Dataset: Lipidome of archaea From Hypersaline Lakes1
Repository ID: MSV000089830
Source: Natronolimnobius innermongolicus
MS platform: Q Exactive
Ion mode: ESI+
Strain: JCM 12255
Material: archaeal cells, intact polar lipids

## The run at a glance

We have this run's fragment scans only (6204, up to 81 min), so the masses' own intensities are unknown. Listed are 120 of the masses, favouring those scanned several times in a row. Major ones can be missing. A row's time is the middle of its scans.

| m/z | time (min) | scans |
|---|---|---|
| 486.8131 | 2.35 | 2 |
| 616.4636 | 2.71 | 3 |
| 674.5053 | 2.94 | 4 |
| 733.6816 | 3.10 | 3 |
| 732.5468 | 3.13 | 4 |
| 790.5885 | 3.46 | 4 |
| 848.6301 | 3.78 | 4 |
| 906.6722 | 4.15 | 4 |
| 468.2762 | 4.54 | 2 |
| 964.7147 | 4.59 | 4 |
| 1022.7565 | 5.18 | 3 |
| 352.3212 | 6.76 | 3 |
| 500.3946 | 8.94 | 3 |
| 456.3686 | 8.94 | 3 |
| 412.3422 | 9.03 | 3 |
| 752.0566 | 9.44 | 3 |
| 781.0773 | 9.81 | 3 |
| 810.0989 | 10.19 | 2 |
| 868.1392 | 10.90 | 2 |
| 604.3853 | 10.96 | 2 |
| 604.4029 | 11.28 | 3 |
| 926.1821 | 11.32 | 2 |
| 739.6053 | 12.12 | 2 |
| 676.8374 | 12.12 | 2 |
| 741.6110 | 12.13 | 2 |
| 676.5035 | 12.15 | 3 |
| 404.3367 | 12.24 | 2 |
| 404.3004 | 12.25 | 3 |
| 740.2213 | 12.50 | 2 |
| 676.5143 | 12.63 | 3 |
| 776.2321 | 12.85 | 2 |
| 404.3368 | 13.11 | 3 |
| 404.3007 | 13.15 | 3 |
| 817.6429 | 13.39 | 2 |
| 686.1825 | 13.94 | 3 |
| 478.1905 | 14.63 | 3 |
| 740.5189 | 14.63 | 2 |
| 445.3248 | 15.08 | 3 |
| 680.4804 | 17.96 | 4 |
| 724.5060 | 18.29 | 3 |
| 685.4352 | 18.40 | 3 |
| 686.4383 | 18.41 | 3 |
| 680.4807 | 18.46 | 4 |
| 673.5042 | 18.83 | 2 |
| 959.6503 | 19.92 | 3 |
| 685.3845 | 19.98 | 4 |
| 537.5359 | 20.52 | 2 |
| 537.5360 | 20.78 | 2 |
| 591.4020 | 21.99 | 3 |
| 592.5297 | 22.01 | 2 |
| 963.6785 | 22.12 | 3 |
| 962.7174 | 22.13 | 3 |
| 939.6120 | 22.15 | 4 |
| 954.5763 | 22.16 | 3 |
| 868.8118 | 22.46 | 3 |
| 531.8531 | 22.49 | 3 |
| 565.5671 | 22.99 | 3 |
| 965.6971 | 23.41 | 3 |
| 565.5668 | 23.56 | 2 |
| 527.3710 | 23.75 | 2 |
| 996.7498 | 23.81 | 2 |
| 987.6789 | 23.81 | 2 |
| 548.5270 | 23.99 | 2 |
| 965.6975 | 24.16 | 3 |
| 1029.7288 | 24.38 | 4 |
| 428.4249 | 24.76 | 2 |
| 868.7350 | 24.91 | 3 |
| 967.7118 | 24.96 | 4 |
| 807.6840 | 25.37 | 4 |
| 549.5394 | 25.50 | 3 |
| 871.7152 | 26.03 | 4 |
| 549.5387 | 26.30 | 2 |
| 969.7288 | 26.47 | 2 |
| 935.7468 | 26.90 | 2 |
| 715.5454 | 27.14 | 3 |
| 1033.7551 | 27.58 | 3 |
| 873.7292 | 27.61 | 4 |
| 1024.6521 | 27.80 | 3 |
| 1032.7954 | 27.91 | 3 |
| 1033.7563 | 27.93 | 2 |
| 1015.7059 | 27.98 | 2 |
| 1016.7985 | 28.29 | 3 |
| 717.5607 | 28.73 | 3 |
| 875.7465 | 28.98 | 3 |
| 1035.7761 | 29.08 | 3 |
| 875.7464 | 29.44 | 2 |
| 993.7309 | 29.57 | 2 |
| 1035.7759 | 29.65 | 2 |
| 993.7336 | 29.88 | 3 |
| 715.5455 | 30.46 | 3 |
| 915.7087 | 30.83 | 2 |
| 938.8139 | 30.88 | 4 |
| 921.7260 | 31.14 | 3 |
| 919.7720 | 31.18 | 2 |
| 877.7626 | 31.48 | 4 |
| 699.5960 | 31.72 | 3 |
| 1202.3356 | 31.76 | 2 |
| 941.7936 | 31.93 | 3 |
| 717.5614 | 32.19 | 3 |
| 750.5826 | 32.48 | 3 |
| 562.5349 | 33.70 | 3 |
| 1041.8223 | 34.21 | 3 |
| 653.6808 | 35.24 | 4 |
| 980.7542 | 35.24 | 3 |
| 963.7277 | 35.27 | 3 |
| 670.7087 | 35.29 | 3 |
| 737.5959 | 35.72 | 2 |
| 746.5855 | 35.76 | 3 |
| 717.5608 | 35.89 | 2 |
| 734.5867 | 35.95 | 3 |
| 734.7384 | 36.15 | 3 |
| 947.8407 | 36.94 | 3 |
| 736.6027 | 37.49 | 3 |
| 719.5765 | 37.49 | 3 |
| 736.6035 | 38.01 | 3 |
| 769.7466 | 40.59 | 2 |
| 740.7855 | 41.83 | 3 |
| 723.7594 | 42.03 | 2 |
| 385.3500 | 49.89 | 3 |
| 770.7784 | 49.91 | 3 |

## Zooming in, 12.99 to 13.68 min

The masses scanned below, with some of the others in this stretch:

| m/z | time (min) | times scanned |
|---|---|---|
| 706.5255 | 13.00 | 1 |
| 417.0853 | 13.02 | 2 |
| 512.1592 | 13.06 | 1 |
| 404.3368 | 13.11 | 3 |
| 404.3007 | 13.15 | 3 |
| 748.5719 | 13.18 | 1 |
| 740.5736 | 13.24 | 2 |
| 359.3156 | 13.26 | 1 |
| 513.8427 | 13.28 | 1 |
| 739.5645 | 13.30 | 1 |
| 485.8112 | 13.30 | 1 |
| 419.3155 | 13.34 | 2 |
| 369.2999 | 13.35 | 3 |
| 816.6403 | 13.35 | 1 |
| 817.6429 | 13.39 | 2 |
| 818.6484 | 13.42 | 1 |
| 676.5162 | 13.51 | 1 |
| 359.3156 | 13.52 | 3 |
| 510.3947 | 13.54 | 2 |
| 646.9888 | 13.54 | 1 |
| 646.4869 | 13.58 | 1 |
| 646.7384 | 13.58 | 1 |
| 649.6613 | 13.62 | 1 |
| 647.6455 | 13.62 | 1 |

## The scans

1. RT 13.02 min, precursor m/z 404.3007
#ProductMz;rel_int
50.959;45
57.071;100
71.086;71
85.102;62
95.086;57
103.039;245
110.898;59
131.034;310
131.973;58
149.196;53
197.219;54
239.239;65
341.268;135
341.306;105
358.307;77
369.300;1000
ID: Low-mass fragments fit 103.039 C4H7O3+, 95.086 C7H11+, 85.102 C6H13+, 71.086 C5H11+.

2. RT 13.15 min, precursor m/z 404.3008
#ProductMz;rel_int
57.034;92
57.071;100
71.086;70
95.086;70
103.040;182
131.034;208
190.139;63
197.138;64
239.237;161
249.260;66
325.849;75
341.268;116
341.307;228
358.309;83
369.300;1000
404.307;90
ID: Low-mass fragments fit 103.040 C4H7O3+, 95.086 C7H11+, 71.086 C5H11+, 57.071 C4H9+.

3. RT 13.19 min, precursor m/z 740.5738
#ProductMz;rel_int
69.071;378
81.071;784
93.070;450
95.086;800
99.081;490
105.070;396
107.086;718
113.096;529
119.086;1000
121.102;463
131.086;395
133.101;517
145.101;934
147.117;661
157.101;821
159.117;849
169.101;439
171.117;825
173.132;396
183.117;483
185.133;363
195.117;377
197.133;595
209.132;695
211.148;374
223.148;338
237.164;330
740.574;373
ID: Low-mass fragments fit 159.117 C12H15+, 157.101 C12H13+, 147.117 C11H15+, 131.086 C10H11+, 121.102 C9H13+, 119.086 C9H11+, 113.096 C7H13O+, 107.086 C8H11+, 105.070 C8H9+, 99.081 C6H11O+, 95.086 C7H11+, 93.070 C7H9+, 81.071 C6H9+, 69.071 C5H9+.

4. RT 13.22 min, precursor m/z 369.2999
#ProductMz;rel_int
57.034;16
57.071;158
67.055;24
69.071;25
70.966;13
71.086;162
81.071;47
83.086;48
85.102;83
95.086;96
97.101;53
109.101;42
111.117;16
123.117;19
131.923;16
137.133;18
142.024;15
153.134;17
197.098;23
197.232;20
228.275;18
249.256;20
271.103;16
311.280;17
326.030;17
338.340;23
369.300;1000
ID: Composition C22H41O4+; not identified further.
Possible structures for C22H40O4 [M+H]+ (probability):
- [(3S)-2-oxooxolan-3-yl] octadecanoate, CCCCCCCCCCCCCCCCCC(=O)OC1CCOC1=O, p=10%
- something else, p=90%
Peak assignments:
- 369.300 C22H41O4+ precursor
- 137.133 C10H17+
- 123.117 C9H15+
- 111.117 C8H15+
- 109.101 C8H13+
- 97.101 C7H13+
- 95.086 C7H11+
- 85.102 C6H13+
- 83.086 C6H11+
- 81.071 C6H9+
- 71.086 C5H11+
- 69.071 C5H9+
- 67.055 C5H7+
- 57.071 C4H9+
- 57.034 C3H5O+

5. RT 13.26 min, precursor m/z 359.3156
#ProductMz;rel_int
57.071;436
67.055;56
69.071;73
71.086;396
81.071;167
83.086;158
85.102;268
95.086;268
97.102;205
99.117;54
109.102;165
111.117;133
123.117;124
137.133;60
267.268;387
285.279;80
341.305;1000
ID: Probably MG 18:0, C21H42O4, as [M+H]+.
Peak assignments:
- 137.133 C10H17+
- 123.117 C9H15+
- 111.117 C8H15+
- 109.102 C8H13+
- 99.117 C7H15+
- 97.102 C7H13+
- 95.086 C7H11+
- 85.102 C6H13+
- 83.086 C6H11+
- 81.071 C6H9+
- 71.086 C5H11+
- 69.071 C5H9+
- 67.055 C5H7+
- 57.071 C4H9+

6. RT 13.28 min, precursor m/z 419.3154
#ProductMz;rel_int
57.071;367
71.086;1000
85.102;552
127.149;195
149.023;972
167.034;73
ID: Low-mass fragments fit 127.149 C9H19+, 85.102 C6H13+, 71.086 C5H11+.

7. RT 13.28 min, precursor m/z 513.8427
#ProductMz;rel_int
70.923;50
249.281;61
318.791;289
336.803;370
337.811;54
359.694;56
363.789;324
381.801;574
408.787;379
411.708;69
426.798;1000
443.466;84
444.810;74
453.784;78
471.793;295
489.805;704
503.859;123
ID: Likely inorganic or metal-containing ion.

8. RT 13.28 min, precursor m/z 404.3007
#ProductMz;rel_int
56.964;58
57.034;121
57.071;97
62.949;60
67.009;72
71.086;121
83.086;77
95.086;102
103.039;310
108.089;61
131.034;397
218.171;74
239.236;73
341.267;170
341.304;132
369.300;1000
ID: Low-mass fragments fit 103.039 C4H7O3+, 95.086 C7H11+, 83.086 C6H11+, 71.086 C5H11+.

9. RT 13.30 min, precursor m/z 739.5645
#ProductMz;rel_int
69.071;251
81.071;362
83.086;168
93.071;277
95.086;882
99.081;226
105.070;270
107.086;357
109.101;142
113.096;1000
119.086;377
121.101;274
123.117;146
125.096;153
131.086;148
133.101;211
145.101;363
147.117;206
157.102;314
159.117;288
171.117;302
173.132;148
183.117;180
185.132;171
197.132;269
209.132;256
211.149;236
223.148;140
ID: Low-mass fragments fit 157.102 C12H13+, 131.086 C10H11+, 123.117 C9H15+, 119.086 C9H11+, 113.096 C7H13O+, 109.101 C8H13+, 107.086 C8H11+, 105.070 C8H9+, 99.081 C6H11O+, 95.086 C7H11+, 93.071 C7H9+, 83.086 C6H11+, 81.071 C6H9+, 69.071 C5H9+.

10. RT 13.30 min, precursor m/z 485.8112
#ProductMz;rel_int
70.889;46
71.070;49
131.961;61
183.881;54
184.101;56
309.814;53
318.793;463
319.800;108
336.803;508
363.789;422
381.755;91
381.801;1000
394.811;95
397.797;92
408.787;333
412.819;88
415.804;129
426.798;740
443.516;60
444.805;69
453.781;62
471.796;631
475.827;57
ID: Likely inorganic or metal-containing ion.

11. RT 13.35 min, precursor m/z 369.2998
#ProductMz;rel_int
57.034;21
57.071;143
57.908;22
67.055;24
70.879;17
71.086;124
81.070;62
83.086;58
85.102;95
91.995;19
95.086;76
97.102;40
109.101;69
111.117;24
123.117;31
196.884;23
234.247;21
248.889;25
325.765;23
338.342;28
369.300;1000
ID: Composition C22H41O4+; not identified further.
Possible structures for C22H40O4 [M+H]+ (probability):
- [(3S)-2-oxooxolan-3-yl] octadecanoate, CCCCCCCCCCCCCCCCCC(=O)OC1CCOC1=O, p=10%
- something else, p=90%
Peak assignments:
- 369.300 C22H41O4+ precursor
- 123.117 C9H15+
- 111.117 C8H15+
- 109.101 C8H13+
- 97.102 C7H13+
- 95.086 C7H11+
- 85.102 C6H13+
- 83.086 C6H11+
- 81.070 C6H9+
- 71.086 C5H11+
- 67.055 C5H7+
- 57.071 C4H9+
- 57.034 C3H5O+

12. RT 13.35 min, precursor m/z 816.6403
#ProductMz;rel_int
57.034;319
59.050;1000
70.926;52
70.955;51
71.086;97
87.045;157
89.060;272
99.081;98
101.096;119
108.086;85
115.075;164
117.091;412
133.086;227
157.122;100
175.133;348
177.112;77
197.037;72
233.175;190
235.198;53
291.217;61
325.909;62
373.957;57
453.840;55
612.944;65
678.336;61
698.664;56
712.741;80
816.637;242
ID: Ion C42H90NO13+, likely [M+NH4]+ of C42H86O13; structure open. A better scan would help confirm this.
Peak assignments:
- 816.637 C42H90NO13+ precursor
- 291.217 C15H31O5+
- 177.112 C8H17O4+
- 175.133 C9H19O3+
- 157.122 C9H17O2+
- 133.086 C6H13O3+
- 117.091 C6H13O2+
- 115.075 C6H11O2+
- 101.096 C6H13O+
- 99.081 C6H11O+
- 89.060 C4H9O2+
- 87.045 C4H7O2+
- 71.086 C5H11+
- 59.050 C3H7O+
- 57.034 C3H5O+

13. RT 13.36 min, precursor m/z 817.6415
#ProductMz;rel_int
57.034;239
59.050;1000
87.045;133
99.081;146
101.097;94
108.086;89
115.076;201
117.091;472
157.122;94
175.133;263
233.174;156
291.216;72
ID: Low-mass fragments fit 117.091 C6H13O2+, 115.076 C6H11O2+, 101.097 C6H13O+, 99.081 C6H11O+, 87.045 C4H7O2+.

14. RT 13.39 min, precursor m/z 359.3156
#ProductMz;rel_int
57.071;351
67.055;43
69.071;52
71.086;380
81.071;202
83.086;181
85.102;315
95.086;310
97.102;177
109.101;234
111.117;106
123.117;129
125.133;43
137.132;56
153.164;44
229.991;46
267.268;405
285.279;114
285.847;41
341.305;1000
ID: Probably MG 18:0, C21H42O4, as [M+H]+.
Peak assignments:
- 153.164 C11H21+
- 125.133 C9H17+
- 123.117 C9H15+
- 111.117 C8H15+
- 109.101 C8H13+
- 97.102 C7H13+
- 95.086 C7H11+
- 85.102 C6H13+
- 83.086 C6H11+
- 81.071 C6H9+
- 71.086 C5H11+
- 69.071 C5H9+
- 67.055 C5H7+
- 57.071 C4H9+

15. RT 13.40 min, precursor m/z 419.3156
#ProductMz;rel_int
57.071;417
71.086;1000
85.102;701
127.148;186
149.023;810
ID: Bis(3,5,5-trimethylhexyl) phthalate, C26H42O4, [M+H]+, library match (level 2). SMILES CC(CCOC(=O)c1ccccc1C(=O)OCCC(C)CC(C)(C)C)CC(C)(C)C Ambiguous: Diisononyl phthalate (CC(C)CCCCCCOC(=O)c1ccccc1C(=O)OCCCCCCC(C)C) fits too.
Peak assignments:
- 149.023 C8H5O3+
- 127.148 C9H19+
- 85.102 C6H13+
- 71.086 C5H11+
- 57.071 C4H9+

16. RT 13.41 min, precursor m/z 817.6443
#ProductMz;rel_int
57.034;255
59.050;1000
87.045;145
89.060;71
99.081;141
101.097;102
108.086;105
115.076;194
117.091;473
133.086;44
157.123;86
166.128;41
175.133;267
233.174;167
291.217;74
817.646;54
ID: Ion formula probably C42H90NO13+. The selected precursor is its M+1 isotope peak.

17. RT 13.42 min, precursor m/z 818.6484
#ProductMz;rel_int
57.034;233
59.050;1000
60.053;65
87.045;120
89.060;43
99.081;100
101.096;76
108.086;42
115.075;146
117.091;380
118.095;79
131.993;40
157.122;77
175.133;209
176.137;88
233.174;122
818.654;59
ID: Low-mass fragments fit 117.091 C6H13O2+, 101.096 C6H13O+, 99.081 C6H11O+, 87.045 C4H7O2+.

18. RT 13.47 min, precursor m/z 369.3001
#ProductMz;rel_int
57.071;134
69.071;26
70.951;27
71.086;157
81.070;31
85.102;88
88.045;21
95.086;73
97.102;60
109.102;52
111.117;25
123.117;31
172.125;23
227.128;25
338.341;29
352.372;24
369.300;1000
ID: Composition C22H41O4+; not identified further.
Possible structures for C22H40O4 [M+H]+ (probability):
- [(3S)-2-oxooxolan-3-yl] octadecanoate, CCCCCCCCCCCCCCCCCC(=O)OC1CCOC1=O, p=10%
- something else, p=90%
Peak assignments:
- 369.300 C22H41O4+ precursor
- 227.128 C12H19O4+
- 172.125 C13H16+•
- 123.117 C9H15+
- 111.117 C8H15+
- 109.102 C8H13+
- 97.102 C7H13+
- 95.086 C7H11+
- 85.102 C6H13+
- 81.070 C6H9+
- 71.086 C5H11+
- 69.071 C5H9+
- 57.071 C4H9+

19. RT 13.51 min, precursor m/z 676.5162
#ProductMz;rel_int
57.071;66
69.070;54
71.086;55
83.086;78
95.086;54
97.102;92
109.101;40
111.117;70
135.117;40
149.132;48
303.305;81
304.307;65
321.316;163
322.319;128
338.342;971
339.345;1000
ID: Low-mass fragments fit 111.117 C8H15+, 97.102 C7H13+, 95.086 C7H11+, 83.086 C6H11+, 71.086 C5H11+, 69.070 C5H9+, 57.071 C4H9+.

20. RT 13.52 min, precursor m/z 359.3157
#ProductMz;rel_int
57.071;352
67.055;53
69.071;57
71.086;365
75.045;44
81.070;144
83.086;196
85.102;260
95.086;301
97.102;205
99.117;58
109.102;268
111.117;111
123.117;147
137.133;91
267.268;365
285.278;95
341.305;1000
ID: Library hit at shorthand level: MG 18:0 | C21H42O4 | [M+H]+.
Peak assignments:
- 137.133 C10H17+
- 123.117 C9H15+
- 111.117 C8H15+
- 109.102 C8H13+
- 99.117 C7H15+
- 97.102 C7H13+
- 95.086 C7H11+
- 85.102 C6H13+
- 83.086 C6H11+
- 81.070 C6H9+
- 75.045 C3H7O2+
- 71.086 C5H11+
- 69.071 C5H9+
- 67.055 C5H7+
- 57.071 C4H9+

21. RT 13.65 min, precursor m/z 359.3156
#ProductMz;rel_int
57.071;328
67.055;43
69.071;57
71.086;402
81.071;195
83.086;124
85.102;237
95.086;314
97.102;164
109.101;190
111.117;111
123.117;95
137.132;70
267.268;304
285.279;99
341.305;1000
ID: MG 18:0, C21H42O4, [M+H]+ (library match). The spectrum gives chain length, not branching or attachment site.
Peak assignments:
- 137.132 C10H17+
- 123.117 C9H15+
- 111.117 C8H15+
- 109.101 C8H13+
- 97.102 C7H13+
- 95.086 C7H11+
- 85.102 C6H13+
- 83.086 C6H11+
- 81.071 C6H9+
- 71.086 C5H11+
- 69.071 C5H9+
- 67.055 C5H7+
- 57.071 C4H9+

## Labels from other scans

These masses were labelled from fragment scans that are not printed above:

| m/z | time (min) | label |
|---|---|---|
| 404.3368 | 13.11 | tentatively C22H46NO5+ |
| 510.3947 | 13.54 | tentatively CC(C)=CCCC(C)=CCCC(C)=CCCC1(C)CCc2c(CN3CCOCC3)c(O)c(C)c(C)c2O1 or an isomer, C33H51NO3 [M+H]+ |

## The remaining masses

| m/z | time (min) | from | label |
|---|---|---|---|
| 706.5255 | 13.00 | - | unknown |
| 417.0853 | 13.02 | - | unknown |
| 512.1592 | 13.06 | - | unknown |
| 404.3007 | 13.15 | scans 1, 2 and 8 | unknown |
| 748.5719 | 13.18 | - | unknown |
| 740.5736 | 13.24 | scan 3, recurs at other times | unknown (perhaps background, or a peak's tail) |
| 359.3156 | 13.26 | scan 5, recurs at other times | likely MG 18:0, C21H42O4 [M+H]+ (perhaps background, or a peak's tail) |
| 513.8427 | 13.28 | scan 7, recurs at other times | probably an inorganic or metal-containing ion (perhaps background, or a peak's tail) |
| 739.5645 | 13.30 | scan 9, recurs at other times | unknown (perhaps background, or a peak's tail) |
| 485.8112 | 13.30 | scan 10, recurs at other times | probably an inorganic or metal-containing ion (perhaps background, or a peak's tail) |
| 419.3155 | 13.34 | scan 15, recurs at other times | putatively Bis(3,5,5-trimethylhexyl) phthalate or an isomer, C26H42O4 [M+H]+, usually a lab contaminant (perhaps background, or a peak's tail) |
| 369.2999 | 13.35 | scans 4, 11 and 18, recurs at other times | C22H41O4+ (perhaps background, or a peak's tail) |
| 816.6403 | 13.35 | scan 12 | probably C42H86O13 [M+NH4]+ |
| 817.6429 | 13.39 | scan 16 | perhaps an isotope peak of C42H90NO13+ |
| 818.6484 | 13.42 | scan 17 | unknown |
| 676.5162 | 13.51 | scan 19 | unknown |
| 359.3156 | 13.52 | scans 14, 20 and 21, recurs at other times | likely MG 18:0, C21H42O4 [M+H]+ (perhaps background, or a peak's tail) |
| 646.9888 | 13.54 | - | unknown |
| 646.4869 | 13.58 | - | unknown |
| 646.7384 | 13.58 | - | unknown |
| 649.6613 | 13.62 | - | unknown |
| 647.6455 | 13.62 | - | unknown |